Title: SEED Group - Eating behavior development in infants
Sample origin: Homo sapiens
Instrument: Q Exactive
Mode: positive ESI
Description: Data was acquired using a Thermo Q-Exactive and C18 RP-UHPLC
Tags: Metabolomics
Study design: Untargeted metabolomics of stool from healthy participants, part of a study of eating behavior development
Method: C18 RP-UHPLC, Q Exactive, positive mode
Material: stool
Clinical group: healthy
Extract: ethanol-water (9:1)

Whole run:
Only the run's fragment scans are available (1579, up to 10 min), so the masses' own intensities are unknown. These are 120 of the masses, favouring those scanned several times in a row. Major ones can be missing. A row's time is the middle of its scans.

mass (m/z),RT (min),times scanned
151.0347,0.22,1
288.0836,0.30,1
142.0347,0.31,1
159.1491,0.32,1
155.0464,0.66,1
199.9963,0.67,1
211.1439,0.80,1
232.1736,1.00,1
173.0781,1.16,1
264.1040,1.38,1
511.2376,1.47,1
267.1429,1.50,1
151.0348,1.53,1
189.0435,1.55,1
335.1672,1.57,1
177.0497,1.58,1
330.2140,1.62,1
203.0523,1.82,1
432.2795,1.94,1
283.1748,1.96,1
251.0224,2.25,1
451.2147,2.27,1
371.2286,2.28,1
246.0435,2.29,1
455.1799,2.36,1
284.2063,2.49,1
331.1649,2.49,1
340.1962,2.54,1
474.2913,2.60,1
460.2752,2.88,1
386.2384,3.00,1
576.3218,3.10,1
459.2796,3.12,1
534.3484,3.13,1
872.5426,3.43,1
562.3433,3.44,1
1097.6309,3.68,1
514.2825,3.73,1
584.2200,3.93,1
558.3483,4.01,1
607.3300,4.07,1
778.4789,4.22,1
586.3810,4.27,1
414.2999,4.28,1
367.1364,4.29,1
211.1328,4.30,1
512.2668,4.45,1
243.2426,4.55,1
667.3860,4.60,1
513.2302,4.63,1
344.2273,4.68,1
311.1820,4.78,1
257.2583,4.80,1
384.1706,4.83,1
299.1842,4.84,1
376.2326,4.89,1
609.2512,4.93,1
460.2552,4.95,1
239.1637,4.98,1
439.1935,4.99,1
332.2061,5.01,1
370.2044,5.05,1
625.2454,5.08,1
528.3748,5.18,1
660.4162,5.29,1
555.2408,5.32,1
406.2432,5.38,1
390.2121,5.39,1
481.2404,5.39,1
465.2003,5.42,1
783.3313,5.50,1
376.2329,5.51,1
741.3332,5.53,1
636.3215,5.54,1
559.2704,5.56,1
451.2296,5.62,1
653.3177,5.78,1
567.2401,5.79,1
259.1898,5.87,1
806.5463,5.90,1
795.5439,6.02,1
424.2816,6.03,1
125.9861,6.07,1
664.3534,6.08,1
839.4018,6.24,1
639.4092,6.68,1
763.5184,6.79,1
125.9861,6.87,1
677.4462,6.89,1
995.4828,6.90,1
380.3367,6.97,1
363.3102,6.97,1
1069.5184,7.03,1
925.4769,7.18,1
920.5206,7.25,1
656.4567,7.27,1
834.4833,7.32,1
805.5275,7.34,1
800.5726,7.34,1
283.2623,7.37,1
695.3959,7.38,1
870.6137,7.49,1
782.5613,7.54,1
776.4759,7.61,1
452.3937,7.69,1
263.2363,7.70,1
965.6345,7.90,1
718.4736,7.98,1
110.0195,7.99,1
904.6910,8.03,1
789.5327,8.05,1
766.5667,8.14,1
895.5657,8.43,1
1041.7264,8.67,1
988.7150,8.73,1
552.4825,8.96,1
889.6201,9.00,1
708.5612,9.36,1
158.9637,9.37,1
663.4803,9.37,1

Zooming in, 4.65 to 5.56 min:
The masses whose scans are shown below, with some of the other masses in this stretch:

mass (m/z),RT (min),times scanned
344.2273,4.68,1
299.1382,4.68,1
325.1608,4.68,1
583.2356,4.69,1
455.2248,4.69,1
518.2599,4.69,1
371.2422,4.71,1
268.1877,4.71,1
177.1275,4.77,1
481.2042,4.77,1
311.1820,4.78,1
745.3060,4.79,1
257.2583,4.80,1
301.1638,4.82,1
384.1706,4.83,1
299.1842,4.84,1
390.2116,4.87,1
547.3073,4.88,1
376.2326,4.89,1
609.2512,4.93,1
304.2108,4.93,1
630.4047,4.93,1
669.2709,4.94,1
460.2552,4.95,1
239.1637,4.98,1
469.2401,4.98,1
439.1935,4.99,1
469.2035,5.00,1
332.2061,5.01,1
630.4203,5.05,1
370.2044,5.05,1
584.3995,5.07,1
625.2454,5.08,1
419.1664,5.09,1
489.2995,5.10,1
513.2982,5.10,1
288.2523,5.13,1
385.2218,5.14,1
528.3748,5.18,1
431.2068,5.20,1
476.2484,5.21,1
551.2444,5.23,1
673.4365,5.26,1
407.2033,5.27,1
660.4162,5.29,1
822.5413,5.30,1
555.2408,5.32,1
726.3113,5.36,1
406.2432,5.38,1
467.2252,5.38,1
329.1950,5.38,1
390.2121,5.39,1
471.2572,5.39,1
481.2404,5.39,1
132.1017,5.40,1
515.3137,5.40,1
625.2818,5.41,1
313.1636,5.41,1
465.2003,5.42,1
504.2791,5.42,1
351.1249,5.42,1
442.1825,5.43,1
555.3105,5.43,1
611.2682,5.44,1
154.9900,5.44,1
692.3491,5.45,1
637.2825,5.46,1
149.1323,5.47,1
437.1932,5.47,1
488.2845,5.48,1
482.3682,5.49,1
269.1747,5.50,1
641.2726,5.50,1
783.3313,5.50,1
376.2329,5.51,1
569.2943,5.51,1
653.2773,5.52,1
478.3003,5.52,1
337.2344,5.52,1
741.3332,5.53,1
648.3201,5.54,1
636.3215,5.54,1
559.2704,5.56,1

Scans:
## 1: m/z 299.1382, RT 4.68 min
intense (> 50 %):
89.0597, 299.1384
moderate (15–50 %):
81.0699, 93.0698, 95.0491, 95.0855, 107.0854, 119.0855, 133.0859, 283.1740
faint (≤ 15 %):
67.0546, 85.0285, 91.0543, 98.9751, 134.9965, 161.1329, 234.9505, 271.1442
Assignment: Best ion formula, uncertain: C17H19N2O3+. The call may need more than this one scan.
Fragment ions: m/z 299.1384 precursor; m/z 271.1442 C16H19N2O2+; m/z 119.0855 C9H11+; m/z 107.0854 C8H11+; m/z 95.0855 C7H11+; m/z 95.0491 C6H7O+; m/z 93.0698 C7H9+; m/z 91.0543 C7H7+; m/z 85.0285 C4H5O2+; m/z 81.0699 C6H9+; m/z 67.0546 C5H7+

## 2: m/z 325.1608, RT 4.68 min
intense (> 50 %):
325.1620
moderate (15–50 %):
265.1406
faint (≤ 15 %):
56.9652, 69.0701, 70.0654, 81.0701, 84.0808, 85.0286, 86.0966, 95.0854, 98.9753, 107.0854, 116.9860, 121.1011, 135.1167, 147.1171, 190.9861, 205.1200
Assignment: Precursor loses C2H4O2 to 265.1406. Fragments with one fitting formula: 147.1171 C11H15+, 135.1167 C10H15+, 107.0854 C8H11+, 95.0854 C7H11+, 86.0966 C5H12N+, 85.0286 C4H5O2+, 84.0808 C5H10N+, 81.0701 C6H9+, 70.0654 C4H8N+, 69.0701 C5H9+.

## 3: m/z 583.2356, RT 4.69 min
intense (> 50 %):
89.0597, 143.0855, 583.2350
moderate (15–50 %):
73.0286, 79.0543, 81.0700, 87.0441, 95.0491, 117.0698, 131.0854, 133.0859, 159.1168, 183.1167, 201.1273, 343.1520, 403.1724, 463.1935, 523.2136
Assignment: Best ion formula, uncertain: C26H40NaO13+.
Fragment ions: m/z 583.2350 precursor; m/z 523.2136 C24H36NaO11+; m/z 463.1935 C22H32NaO9+; m/z 403.1724 C20H28NaO7+; m/z 343.1520 C18H24NaO5+; m/z 201.1273 C14H17O+; m/z 183.1167 C14H15+; m/z 159.1168 C12H15+; m/z 143.0855 C11H11+; m/z 131.0854 C10H11+; m/z 117.0698 C9H9+; m/z 95.0491 C6H7O+; m/z 89.0597 C4H9O2+; m/z 87.0441 C4H7O2+; m/z 81.0700 C6H9+; m/z 79.0543 C6H7+; m/z 73.0286 C3H5O2+

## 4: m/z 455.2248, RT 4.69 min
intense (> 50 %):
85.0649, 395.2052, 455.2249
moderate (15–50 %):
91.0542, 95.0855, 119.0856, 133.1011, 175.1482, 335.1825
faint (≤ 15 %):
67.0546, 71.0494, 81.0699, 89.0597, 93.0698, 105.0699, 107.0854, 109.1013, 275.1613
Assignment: Ion C21H36NaO9+, likely [M+Na]+ of C21H36O9; structure open.
Fragment ions: m/z 455.2249 precursor; m/z 335.1825 C17H28NaO5+; m/z 275.1613 C15H24NaO3+; m/z 175.1482 C13H19+; m/z 119.0856 C9H11+; m/z 109.1013 C8H13+; m/z 107.0854 C8H11+; m/z 105.0699 C8H9+; m/z 95.0855 C7H11+; m/z 93.0698 C7H9+; m/z 91.0542 C7H7+; m/z 89.0597 C4H9O2+; m/z 85.0649 C5H9O+; m/z 81.0699 C6H9+; m/z 71.0494 C4H7O+; m/z 67.0546 C5H7+

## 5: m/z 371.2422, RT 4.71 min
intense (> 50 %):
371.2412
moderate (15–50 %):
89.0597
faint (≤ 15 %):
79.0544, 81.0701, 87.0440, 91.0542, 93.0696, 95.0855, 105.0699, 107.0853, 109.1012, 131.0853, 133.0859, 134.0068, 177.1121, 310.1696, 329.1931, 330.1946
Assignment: Fragments with one fitting formula: 131.0853 C10H11+, 109.1012 C8H13+, 107.0853 C8H11+, 105.0699 C8H9+, 95.0855 C7H11+, 93.0696 C7H9+, 91.0542 C7H7+, 89.0597 C4H9O2+, 87.0440 C4H7O2+, 81.0701 C6H9+, 79.0544 C6H7+.

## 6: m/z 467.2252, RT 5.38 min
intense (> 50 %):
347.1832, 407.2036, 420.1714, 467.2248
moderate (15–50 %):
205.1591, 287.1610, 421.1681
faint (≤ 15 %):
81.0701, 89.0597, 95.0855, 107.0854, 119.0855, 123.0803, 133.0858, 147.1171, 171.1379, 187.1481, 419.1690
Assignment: Ion C22H36NaO9+, likely [M+Na]+ of C22H36O9; structure open.
Fragment ions: m/z 467.2248 precursor; m/z 407.2036 C20H32NaO7+; m/z 347.1832 C18H28NaO5+; m/z 287.1610 C16H24NaO3+; m/z 205.1591 C14H21O+; m/z 187.1481 C14H19+; m/z 171.1379 C10H19O2+; m/z 147.1171 C11H15+; m/z 123.0803 C8H11O+; m/z 119.0855 C9H11+; m/z 107.0854 C8H11+; m/z 95.0855 C7H11+; m/z 89.0597 C4H9O2+; m/z 81.0701 C6H9+

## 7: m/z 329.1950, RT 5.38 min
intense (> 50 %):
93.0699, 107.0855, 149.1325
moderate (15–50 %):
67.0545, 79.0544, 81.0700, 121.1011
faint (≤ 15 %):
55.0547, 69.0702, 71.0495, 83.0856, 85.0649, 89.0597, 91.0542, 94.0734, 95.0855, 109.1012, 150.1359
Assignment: Ion C17H29O6+, likely [M+H]+ of C17H28O6; structure open.
Fragment ions: m/z 149.1325 C11H17+; m/z 107.0855 C8H11+; m/z 95.0855 C7H11+; m/z 93.0699 C7H9+; m/z 91.0542 C7H7+; m/z 89.0597 C4H9O2+; m/z 85.0649 C5H9O+; m/z 83.0856 C6H11+; m/z 81.0700 C6H9+; m/z 79.0544 C6H7+; m/z 69.0702 C5H9+; m/z 67.0545 C5H7+; m/z 55.0547 C4H7+

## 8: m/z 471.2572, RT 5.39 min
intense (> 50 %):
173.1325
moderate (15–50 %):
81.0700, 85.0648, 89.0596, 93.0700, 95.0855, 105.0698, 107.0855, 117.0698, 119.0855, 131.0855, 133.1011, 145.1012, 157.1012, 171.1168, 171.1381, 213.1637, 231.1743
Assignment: Best ion formula, uncertain: C24H39O9+.
Fragment ions: m/z 231.1743 C16H23O+; m/z 213.1637 C16H21+; m/z 173.1325 C13H17+; m/z 171.1381 C10H19O2+; m/z 171.1168 C13H15+; m/z 157.1012 C12H13+; m/z 145.1012 C11H13+; m/z 131.0855 C10H11+; m/z 119.0855 C9H11+; m/z 117.0698 C9H9+; m/z 107.0855 C8H11+; m/z 105.0698 C8H9+; m/z 95.0855 C7H11+; m/z 93.0700 C7H9+; m/z 89.0596 C4H9O2+; m/z 85.0648 C5H9O+; m/z 81.0700 C6H9+

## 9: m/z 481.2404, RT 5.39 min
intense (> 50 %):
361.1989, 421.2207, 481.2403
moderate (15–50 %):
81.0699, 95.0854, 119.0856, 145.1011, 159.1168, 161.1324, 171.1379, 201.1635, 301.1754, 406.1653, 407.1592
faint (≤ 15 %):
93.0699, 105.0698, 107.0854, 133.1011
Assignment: Best ion formula, uncertain: C23H38NaO9+.
Fragment ions: m/z 481.2403 precursor; m/z 421.2207 C21H34NaO7+; m/z 361.1989 C19H30NaO5+; m/z 201.1635 C15H21+; m/z 171.1379 C10H19O2+; m/z 161.1324 C12H17+; m/z 159.1168 C12H15+; m/z 145.1011 C11H13+; m/z 119.0856 C9H11+; m/z 107.0854 C8H11+; m/z 105.0698 C8H9+; m/z 95.0854 C7H11+; m/z 93.0699 C7H9+; m/z 81.0699 C6H9+

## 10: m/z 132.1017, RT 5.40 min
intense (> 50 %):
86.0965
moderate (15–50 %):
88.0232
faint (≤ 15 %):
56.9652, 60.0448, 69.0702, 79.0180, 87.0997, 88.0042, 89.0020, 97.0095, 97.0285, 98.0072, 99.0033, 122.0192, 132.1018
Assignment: [M+H]+ of C6H13NO2; a weak lead is Leucine, CC(C)CC(N)C(=O)O or something close to it.
Fragment ions: m/z 132.1018 precursor; m/z 86.0965 C5H12N+; m/z 69.0702 C5H9+; m/z 60.0448 C2H6NO+

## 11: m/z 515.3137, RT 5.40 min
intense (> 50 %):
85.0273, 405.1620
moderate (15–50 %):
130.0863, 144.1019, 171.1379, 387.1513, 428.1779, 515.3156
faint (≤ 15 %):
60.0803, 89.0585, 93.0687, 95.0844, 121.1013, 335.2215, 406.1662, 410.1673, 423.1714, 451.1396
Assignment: Fragments with one fitting formula: 171.1379 C10H19O2+, 144.1019 C7H14NO2+, 130.0863 C6H12NO2+, 60.0803 C3H10N+.

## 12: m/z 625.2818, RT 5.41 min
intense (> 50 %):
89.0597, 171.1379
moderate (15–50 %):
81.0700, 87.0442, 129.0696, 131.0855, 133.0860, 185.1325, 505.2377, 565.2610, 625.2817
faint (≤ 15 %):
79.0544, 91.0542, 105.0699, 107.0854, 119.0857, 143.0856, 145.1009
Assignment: Best ion formula, uncertain: C29H46NaO13+. This ion alone may not settle the call.
Fragment ions: m/z 625.2817 precursor; m/z 565.2610 C27H42NaO11+; m/z 185.1325 C14H17+; m/z 171.1379 C10H19O2+; m/z 145.1009 C11H13+; m/z 143.0856 C11H11+; m/z 131.0855 C10H11+; m/z 129.0696 C10H9+; m/z 119.0857 C9H11+; m/z 107.0854 C8H11+; m/z 105.0699 C8H9+; m/z 91.0542 C7H7+; m/z 89.0597 C4H9O2+; m/z 87.0442 C4H7O2+; m/z 81.0700 C6H9+; m/z 79.0544 C6H7+

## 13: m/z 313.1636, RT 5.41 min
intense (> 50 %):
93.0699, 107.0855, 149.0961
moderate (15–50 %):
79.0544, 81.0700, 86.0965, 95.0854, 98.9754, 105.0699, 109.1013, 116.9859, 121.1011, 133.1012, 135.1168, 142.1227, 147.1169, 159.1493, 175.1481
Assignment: Fragments with one fitting formula: 159.1493 C8H19N2O+, 149.0961 C10H13O+, 147.1169 C11H15+, 142.1227 C8H16NO+, 135.1168 C10H15+, 109.1013 C8H13+, 107.0855 C8H11+, 105.0699 C8H9+, 95.0854 C7H11+, 93.0699 C7H9+, 86.0965 C5H12N+, 81.0700 C6H9+, 79.0544 C6H7+.

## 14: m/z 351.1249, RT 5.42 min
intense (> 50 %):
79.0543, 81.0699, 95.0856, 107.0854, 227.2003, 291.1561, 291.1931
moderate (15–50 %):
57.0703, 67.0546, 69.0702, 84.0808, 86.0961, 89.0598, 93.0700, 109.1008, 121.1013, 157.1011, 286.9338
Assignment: Fragments with one fitting formula: 157.1011 C12H13+, 109.1008 C8H13+, 107.0854 C8H11+, 95.0856 C7H11+, 93.0700 C7H9+, 89.0598 C4H9O2+, 86.0961 C5H12N+, 84.0808 C5H10N+, 81.0699 C6H9+, 79.0543 C6H7+, 69.0702 C5H9+, 67.0546 C5H7+, 57.0703 C4H9+.

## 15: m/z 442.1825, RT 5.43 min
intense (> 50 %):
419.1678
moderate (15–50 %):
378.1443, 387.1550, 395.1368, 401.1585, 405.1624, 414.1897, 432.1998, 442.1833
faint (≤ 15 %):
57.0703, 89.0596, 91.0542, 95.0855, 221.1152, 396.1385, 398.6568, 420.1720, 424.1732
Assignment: Precursor loses H2O to 424.1732. Fragments with one fitting formula: 95.0855 C7H11+, 91.0542 C7H7+, 89.0596 C4H9O2+, 57.0703 C4H9+.

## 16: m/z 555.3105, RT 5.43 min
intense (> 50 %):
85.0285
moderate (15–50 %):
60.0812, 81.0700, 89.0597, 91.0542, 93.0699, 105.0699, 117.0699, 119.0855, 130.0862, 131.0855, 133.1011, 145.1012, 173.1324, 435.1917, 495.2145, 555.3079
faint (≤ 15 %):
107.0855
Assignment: Fragments with one fitting formula: 173.1324 C13H17+, 145.1012 C11H13+, 131.0855 C10H11+, 130.0862 C6H12NO2+, 119.0855 C9H11+, 117.0699 C9H9+, 107.0855 C8H11+, 105.0699 C8H9+, 93.0699 C7H9+, 91.0542 C7H7+, 89.0597 C4H9O2+, 85.0285 C4H5O2+, 81.0700 C6H9+, 60.0812 C3H10N+.

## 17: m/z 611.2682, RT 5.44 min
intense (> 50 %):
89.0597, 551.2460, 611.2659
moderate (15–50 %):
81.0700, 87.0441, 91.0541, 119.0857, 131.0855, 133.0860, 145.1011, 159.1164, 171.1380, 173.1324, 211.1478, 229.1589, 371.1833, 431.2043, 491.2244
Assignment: Best ion formula, uncertain: C28H44NaO13+.
Fragment ions: m/z 611.2659 precursor; m/z 551.2460 C26H40NaO11+; m/z 491.2244 C24H36NaO9+; m/z 431.2043 C22H32NaO7+; m/z 371.1833 C20H28NaO5+; m/z 229.1589 C16H21O+; m/z 211.1478 C16H19+; m/z 173.1324 C13H17+; m/z 171.1380 C10H19O2+; m/z 159.1164 C12H15+; m/z 145.1011 C11H13+; m/z 131.0855 C10H11+; m/z 119.0857 C9H11+; m/z 91.0541 C7H7+; m/z 89.0597 C4H9O2+; m/z 87.0441 C4H7O2+; m/z 81.0700 C6H9+

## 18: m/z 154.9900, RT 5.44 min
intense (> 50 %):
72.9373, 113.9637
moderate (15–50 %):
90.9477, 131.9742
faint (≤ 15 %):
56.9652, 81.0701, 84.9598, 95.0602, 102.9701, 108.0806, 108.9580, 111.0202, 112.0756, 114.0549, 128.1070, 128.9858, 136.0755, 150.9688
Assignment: Likely inorganic or metal-containing ion.

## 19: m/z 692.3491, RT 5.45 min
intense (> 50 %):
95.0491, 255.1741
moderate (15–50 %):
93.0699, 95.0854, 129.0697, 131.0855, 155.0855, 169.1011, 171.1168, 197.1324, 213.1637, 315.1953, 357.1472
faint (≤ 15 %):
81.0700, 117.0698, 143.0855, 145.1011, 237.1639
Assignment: Candidate ion formulas, none certain: C32H54NO15+ 0.55. If right, neutral C32H50O15, [M+NH4]+. Under C32H54NO15+: assigned product ions: 357.1472 C24H21O3+, 315.1953 C20H27O3+, 255.1741 C18H23O+, 237.1639 C18H21+, 213.1637 C16H21+, 197.1324 C15H17+, 171.1168 C13H15+, 169.1011 C13H13+, 155.0855 C12H11+, 145.1011 C11H13+, 143.0855 C11H11+, 131.0855 C10H11+, 129.0697 C10H9+, 117.0698 C9H9+, 95.0854 C7H11+, 95.0491 C6H7O+, 93.0699 C7H9+, 81.0700 C6H9+.

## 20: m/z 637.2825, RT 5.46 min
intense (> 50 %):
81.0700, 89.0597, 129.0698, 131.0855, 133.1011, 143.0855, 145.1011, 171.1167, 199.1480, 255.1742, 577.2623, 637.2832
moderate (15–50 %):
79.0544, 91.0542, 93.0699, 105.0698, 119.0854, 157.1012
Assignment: Best ion formula, uncertain: C30H46NaO13+.
Fragment ions: m/z 637.2832 precursor; m/z 577.2623 C28H42NaO11+; m/z 255.1742 C18H23O+; m/z 199.1480 C15H19+; m/z 171.1167 C13H15+; m/z 157.1012 C12H13+; m/z 145.1011 C11H13+; m/z 143.0855 C11H11+; m/z 131.0855 C10H11+; m/z 129.0698 C10H9+; m/z 119.0854 C9H11+; m/z 105.0698 C8H9+; m/z 93.0699 C7H9+; m/z 91.0542 C7H7+; m/z 89.0597 C4H9O2+; m/z 81.0700 C6H9+; m/z 79.0544 C6H7+

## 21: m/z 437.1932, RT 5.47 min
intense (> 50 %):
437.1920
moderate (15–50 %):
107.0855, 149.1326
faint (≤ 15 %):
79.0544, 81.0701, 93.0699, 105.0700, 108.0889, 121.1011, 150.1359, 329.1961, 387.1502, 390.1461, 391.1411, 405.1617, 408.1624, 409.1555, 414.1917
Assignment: Best ion formula, uncertain: C24H30NaO6+. The call may need more than this one scan.
Structure candidates for C24H30O6 [M+Na]+, most likely first: Dimethyldibenzylidene sorbitol, Cc1ccc(C2OC3COC(c4ccc(C)c(C)c4)OC3C(C(O)CO)O2)cc1C: 0.11; something else: 0.89
Fragment ions: m/z 437.1920 precursor; m/z 149.1326 C11H17+; m/z 107.0855 C8H11+; m/z 105.0700 C8H9+; m/z 93.0699 C7H9+; m/z 81.0701 C6H9+; m/z 79.0544 C6H7+

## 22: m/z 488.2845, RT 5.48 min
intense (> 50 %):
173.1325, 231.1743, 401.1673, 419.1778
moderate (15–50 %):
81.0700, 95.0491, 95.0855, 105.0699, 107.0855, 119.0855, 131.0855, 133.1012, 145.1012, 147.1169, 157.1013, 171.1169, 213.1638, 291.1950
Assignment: Ion C24H42NO9+, likely [M+NH4]+ of C24H38O9; structure open.
Fragment ions: m/z 291.1950 C18H27O3+; m/z 231.1743 C16H23O+; m/z 213.1638 C16H21+; m/z 173.1325 C13H17+; m/z 171.1169 C13H15+; m/z 157.1013 C12H13+; m/z 147.1169 C11H15+; m/z 145.1012 C11H13+; m/z 131.0855 C10H11+; m/z 119.0855 C9H11+; m/z 107.0855 C8H11+; m/z 105.0699 C8H9+; m/z 95.0855 C7H11+; m/z 95.0491 C6H7O+; m/z 81.0700 C6H9+

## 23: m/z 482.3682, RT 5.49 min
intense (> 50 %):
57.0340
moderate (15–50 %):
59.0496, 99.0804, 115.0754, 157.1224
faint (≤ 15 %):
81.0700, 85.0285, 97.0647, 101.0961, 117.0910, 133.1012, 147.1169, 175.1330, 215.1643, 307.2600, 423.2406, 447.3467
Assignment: Ion C24H52NO8+, likely [M+NH4]+ of C24H48O8; structure open.
Structure candidates for C24H48O8 [M+NH4]+, most likely first: C=CCOCC(C)OCC(C)OCC(C)OCC(C)OCC(C)OCC(C)OCC(C)O (in silico): 0.10; 1,5,9,13,17,21,25,29-octaoxacyclodotriacontane, C1COCCCOCCCOCCCOCCCOCCCOCCCOCCCOC1: 0.08; something else: 0.82
Fragment ions: m/z 157.1224 C9H17O2+; m/z 117.0910 C6H13O2+; m/z 115.0754 C6H11O2+; m/z 101.0961 C6H13O+; m/z 99.0804 C6H11O+; m/z 81.0700 C6H9+; m/z 59.0496 C3H7O+; m/z 57.0340 C3H5O+

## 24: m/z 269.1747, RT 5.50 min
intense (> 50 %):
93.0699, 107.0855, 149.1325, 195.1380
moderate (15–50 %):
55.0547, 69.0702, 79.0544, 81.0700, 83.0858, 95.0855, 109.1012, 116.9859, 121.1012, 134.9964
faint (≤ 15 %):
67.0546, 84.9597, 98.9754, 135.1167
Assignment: Ion C15H25O4+, likely [M+H]+ of C15H24O4; structure open.
Fragment ions: m/z 195.1380 C12H19O2+; m/z 149.1325 C11H17+; m/z 135.1167 C10H15+; m/z 109.1012 C8H13+; m/z 107.0855 C8H11+; m/z 95.0855 C7H11+; m/z 93.0699 C7H9+; m/z 83.0858 C6H11+; m/z 81.0700 C6H9+; m/z 79.0544 C6H7+; m/z 69.0702 C5H9+; m/z 67.0546 C5H7+; m/z 55.0547 C4H7+

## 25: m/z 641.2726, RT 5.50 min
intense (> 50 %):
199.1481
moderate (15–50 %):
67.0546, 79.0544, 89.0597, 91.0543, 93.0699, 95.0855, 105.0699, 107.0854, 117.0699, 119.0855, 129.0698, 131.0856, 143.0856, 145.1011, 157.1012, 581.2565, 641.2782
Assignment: Fragments with one fitting formula: 157.1012 C12H13+, 145.1011 C11H13+, 143.0856 C11H11+, 131.0856 C10H11+, 129.0698 C10H9+, 119.0855 C9H11+, 117.0699 C9H9+, 107.0854 C8H11+, 105.0699 C8H9+, 95.0855 C7H11+, 93.0699 C7H9+, 91.0543 C7H7+, 89.0597 C4H9O2+, 79.0544 C6H7+, 67.0546 C5H7+. Candidate ion formulas, none certain: C38H41O9+ 0.43.

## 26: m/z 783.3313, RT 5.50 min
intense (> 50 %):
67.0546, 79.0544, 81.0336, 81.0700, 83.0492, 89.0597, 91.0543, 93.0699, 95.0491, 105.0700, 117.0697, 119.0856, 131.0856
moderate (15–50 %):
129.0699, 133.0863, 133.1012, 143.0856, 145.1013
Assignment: Fragments with one fitting formula: 145.1013 C11H13+, 143.0856 C11H11+, 131.0856 C10H11+, 129.0699 C10H9+, 119.0856 C9H11+, 117.0697 C9H9+, 105.0700 C8H9+, 95.0491 C6H7O+, 93.0699 C7H9+, 91.0543 C7H7+, 89.0597 C4H9O2+, 83.0492 C5H7O+, 81.0700 C6H9+, 81.0336 C5H5O+, 79.0544 C6H7+, 67.0546 C5H7+.

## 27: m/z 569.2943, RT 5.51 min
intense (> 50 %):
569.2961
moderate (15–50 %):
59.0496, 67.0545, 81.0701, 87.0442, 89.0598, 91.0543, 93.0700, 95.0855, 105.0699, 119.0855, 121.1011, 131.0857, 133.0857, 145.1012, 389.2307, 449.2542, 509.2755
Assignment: Precursor loses C6H12O6 to 389.2307. Candidate ion formulas, none certain: C29H45O11+ 0.80. Under C29H45O11+: peaks explained: 509.2755 C27H41O9+, 449.2542 C25H37O7+, 389.2307 C23H33O5+, 145.1012 C11H13+, 131.0857 C10H11+, 119.0855 C9H11+, 105.0699 C8H9+, 95.0855 C7H11+, 93.0700 C7H9+, 91.0543 C7H7+, 89.0598 C4H9O2+, 87.0442 C4H7O2+, 81.0701 C6H9+, 67.0545 C5H7+, 59.0496 C3H7O+. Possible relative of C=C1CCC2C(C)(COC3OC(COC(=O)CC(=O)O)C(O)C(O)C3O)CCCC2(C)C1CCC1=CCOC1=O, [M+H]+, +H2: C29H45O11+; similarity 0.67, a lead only.

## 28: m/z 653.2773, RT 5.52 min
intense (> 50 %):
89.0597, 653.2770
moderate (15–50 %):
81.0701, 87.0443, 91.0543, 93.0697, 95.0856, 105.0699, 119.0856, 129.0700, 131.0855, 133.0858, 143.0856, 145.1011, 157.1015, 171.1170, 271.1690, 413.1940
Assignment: Fragments with one fitting formula: 171.1170 C13H15+, 157.1015 C12H13+, 145.1011 C11H13+, 143.0856 C11H11+, 131.0855 C10H11+, 129.0700 C10H9+, 119.0856 C9H11+, 105.0699 C8H9+, 95.0856 C7H11+, 93.0697 C7H9+, 91.0543 C7H7+, 89.0597 C4H9O2+, 87.0443 C4H7O2+, 81.0701 C6H9+. Candidate ion formulas, none certain: C27H45N2O16+ 0.10.

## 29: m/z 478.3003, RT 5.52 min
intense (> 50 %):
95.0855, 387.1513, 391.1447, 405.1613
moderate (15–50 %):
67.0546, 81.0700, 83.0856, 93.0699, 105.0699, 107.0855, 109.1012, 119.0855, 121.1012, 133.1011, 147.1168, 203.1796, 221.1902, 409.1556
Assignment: Best ion formula, uncertain: C23H44NO9+. The call may need more than this one scan.
Fragment ions: m/z 221.1902 C15H25O+; m/z 203.1796 C15H23+; m/z 147.1168 C11H15+; m/z 119.0855 C9H11+; m/z 109.1012 C8H13+; m/z 107.0855 C8H11+; m/z 105.0699 C8H9+; m/z 95.0855 C7H11+; m/z 93.0699 C7H9+; m/z 83.0856 C6H11+; m/z 81.0700 C6H9+; m/z 67.0546 C5H7+

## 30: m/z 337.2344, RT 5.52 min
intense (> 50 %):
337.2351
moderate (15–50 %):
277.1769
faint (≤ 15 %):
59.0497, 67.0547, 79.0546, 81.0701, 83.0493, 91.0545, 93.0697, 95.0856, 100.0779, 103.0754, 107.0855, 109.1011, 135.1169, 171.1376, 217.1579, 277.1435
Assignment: Ion C18H34NaO4+, likely [M+Na]+ of C18H34O4; structure open.
Fragment ions: m/z 337.2351 precursor; m/z 277.1769 C15H26NaO3+; m/z 217.1579 C15H21O+; m/z 171.1376 C10H19O2+; m/z 135.1169 C10H15+; m/z 109.1011 C8H13+; m/z 107.0855 C8H11+; m/z 103.0754 C5H11O2+; m/z 95.0856 C7H11+; m/z 93.0697 C7H9+; m/z 91.0545 C7H7+; m/z 83.0493 C5H7O+; m/z 81.0701 C6H9+; m/z 79.0546 C6H7+; m/z 67.0547 C5H7+; m/z 59.0497 C3H7O+

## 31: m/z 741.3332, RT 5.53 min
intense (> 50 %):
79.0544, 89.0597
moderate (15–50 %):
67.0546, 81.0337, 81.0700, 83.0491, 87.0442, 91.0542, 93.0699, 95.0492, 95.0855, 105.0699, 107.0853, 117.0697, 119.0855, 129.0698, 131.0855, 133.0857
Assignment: Candidate ion formulas, none certain: C36H53O16+ 0.56. If right, neutral C36H52O16, [M+H]+. Under C36H53O16+: assigned product ions: 131.0855 C10H11+, 129.0698 C10H9+, 119.0855 C9H11+, 117.0697 C9H9+, 107.0853 C8H11+, 105.0699 C8H9+, 95.0855 C7H11+, 95.0492 C6H7O+, 93.0699 C7H9+, 91.0542 C7H7+, 89.0597 C4H9O2+, 87.0442 C4H7O2+, 83.0491 C5H7O+, 81.0700 C6H9+, 81.0337 C5H5O+, 79.0544 C6H7+, 67.0546 C5H7+.

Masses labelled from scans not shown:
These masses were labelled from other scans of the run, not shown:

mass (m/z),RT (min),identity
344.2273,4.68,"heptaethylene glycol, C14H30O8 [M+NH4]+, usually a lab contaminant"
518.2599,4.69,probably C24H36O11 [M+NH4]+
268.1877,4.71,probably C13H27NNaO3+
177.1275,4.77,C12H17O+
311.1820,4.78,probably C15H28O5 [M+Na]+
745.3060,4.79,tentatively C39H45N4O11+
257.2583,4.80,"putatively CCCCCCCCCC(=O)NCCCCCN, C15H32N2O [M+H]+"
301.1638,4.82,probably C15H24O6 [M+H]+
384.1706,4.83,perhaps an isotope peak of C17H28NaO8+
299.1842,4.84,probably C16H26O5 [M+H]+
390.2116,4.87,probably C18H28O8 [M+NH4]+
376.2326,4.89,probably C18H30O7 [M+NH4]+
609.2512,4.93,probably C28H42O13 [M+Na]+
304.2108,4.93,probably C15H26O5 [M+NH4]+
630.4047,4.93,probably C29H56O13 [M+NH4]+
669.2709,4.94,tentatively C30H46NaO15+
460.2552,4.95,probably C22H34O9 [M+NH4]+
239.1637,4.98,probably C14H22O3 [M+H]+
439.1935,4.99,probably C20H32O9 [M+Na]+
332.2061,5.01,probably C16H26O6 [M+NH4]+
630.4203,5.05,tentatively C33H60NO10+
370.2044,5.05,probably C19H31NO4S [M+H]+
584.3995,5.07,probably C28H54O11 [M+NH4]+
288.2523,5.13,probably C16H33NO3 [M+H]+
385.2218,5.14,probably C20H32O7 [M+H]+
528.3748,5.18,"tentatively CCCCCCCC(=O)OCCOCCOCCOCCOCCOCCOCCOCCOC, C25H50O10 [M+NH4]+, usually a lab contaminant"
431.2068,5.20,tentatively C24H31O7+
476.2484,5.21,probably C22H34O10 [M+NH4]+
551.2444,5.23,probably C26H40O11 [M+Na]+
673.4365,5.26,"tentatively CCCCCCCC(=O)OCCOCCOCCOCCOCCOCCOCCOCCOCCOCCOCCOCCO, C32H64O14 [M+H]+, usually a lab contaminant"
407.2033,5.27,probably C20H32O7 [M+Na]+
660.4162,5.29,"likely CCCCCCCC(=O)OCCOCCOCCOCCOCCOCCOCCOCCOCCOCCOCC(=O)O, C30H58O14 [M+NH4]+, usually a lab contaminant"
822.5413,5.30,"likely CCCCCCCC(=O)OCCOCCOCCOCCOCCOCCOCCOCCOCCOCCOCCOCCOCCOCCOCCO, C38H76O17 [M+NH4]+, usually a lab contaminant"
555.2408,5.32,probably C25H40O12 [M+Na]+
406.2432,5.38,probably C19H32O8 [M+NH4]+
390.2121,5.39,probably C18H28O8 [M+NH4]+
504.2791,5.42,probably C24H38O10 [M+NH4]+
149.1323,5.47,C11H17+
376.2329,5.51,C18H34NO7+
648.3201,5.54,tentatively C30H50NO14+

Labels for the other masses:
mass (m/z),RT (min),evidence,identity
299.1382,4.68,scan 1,tentatively C17H19N2O3+
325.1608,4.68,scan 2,not assigned
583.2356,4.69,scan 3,tentatively C26H40NaO13+
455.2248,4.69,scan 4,probably C21H36O9 [M+Na]+
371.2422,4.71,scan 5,not assigned
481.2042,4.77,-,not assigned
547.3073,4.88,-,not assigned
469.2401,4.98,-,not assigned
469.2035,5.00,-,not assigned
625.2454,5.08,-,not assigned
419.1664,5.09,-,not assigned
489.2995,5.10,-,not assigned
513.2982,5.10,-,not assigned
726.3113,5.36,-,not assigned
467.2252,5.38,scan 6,probably C22H36O9 [M+Na]+
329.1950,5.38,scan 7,probably C17H28O6 [M+H]+
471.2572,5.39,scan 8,tentatively C24H39O9+
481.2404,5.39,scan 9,tentatively C23H38NaO9+
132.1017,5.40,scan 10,"tentatively Leucine or an isomer, C6H13NO2 [M+H]+"
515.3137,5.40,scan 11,not assigned
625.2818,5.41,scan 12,tentatively C29H46NaO13+
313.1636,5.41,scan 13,not assigned
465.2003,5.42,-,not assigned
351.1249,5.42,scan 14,not assigned
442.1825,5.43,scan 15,not assigned
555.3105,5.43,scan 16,not assigned
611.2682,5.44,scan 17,tentatively C28H44NaO13+
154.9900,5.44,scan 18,probably an inorganic or metal-containing ion
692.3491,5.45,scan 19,not assigned
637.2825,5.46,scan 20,tentatively C30H46NaO13+
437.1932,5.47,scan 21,tentatively C24H30NaO6+
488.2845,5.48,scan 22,probably C24H38O9 [M+NH4]+
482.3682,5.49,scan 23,probably C24H48O8 [M+NH4]+
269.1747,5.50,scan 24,probably C15H24O4 [M+H]+
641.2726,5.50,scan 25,not assigned
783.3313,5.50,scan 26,not assigned
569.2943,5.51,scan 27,not assigned
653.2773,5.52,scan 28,not assigned
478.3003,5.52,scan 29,tentatively C23H44NO9+
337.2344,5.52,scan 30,probably C18H34O4 [M+Na]+
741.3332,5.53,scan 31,not assigned
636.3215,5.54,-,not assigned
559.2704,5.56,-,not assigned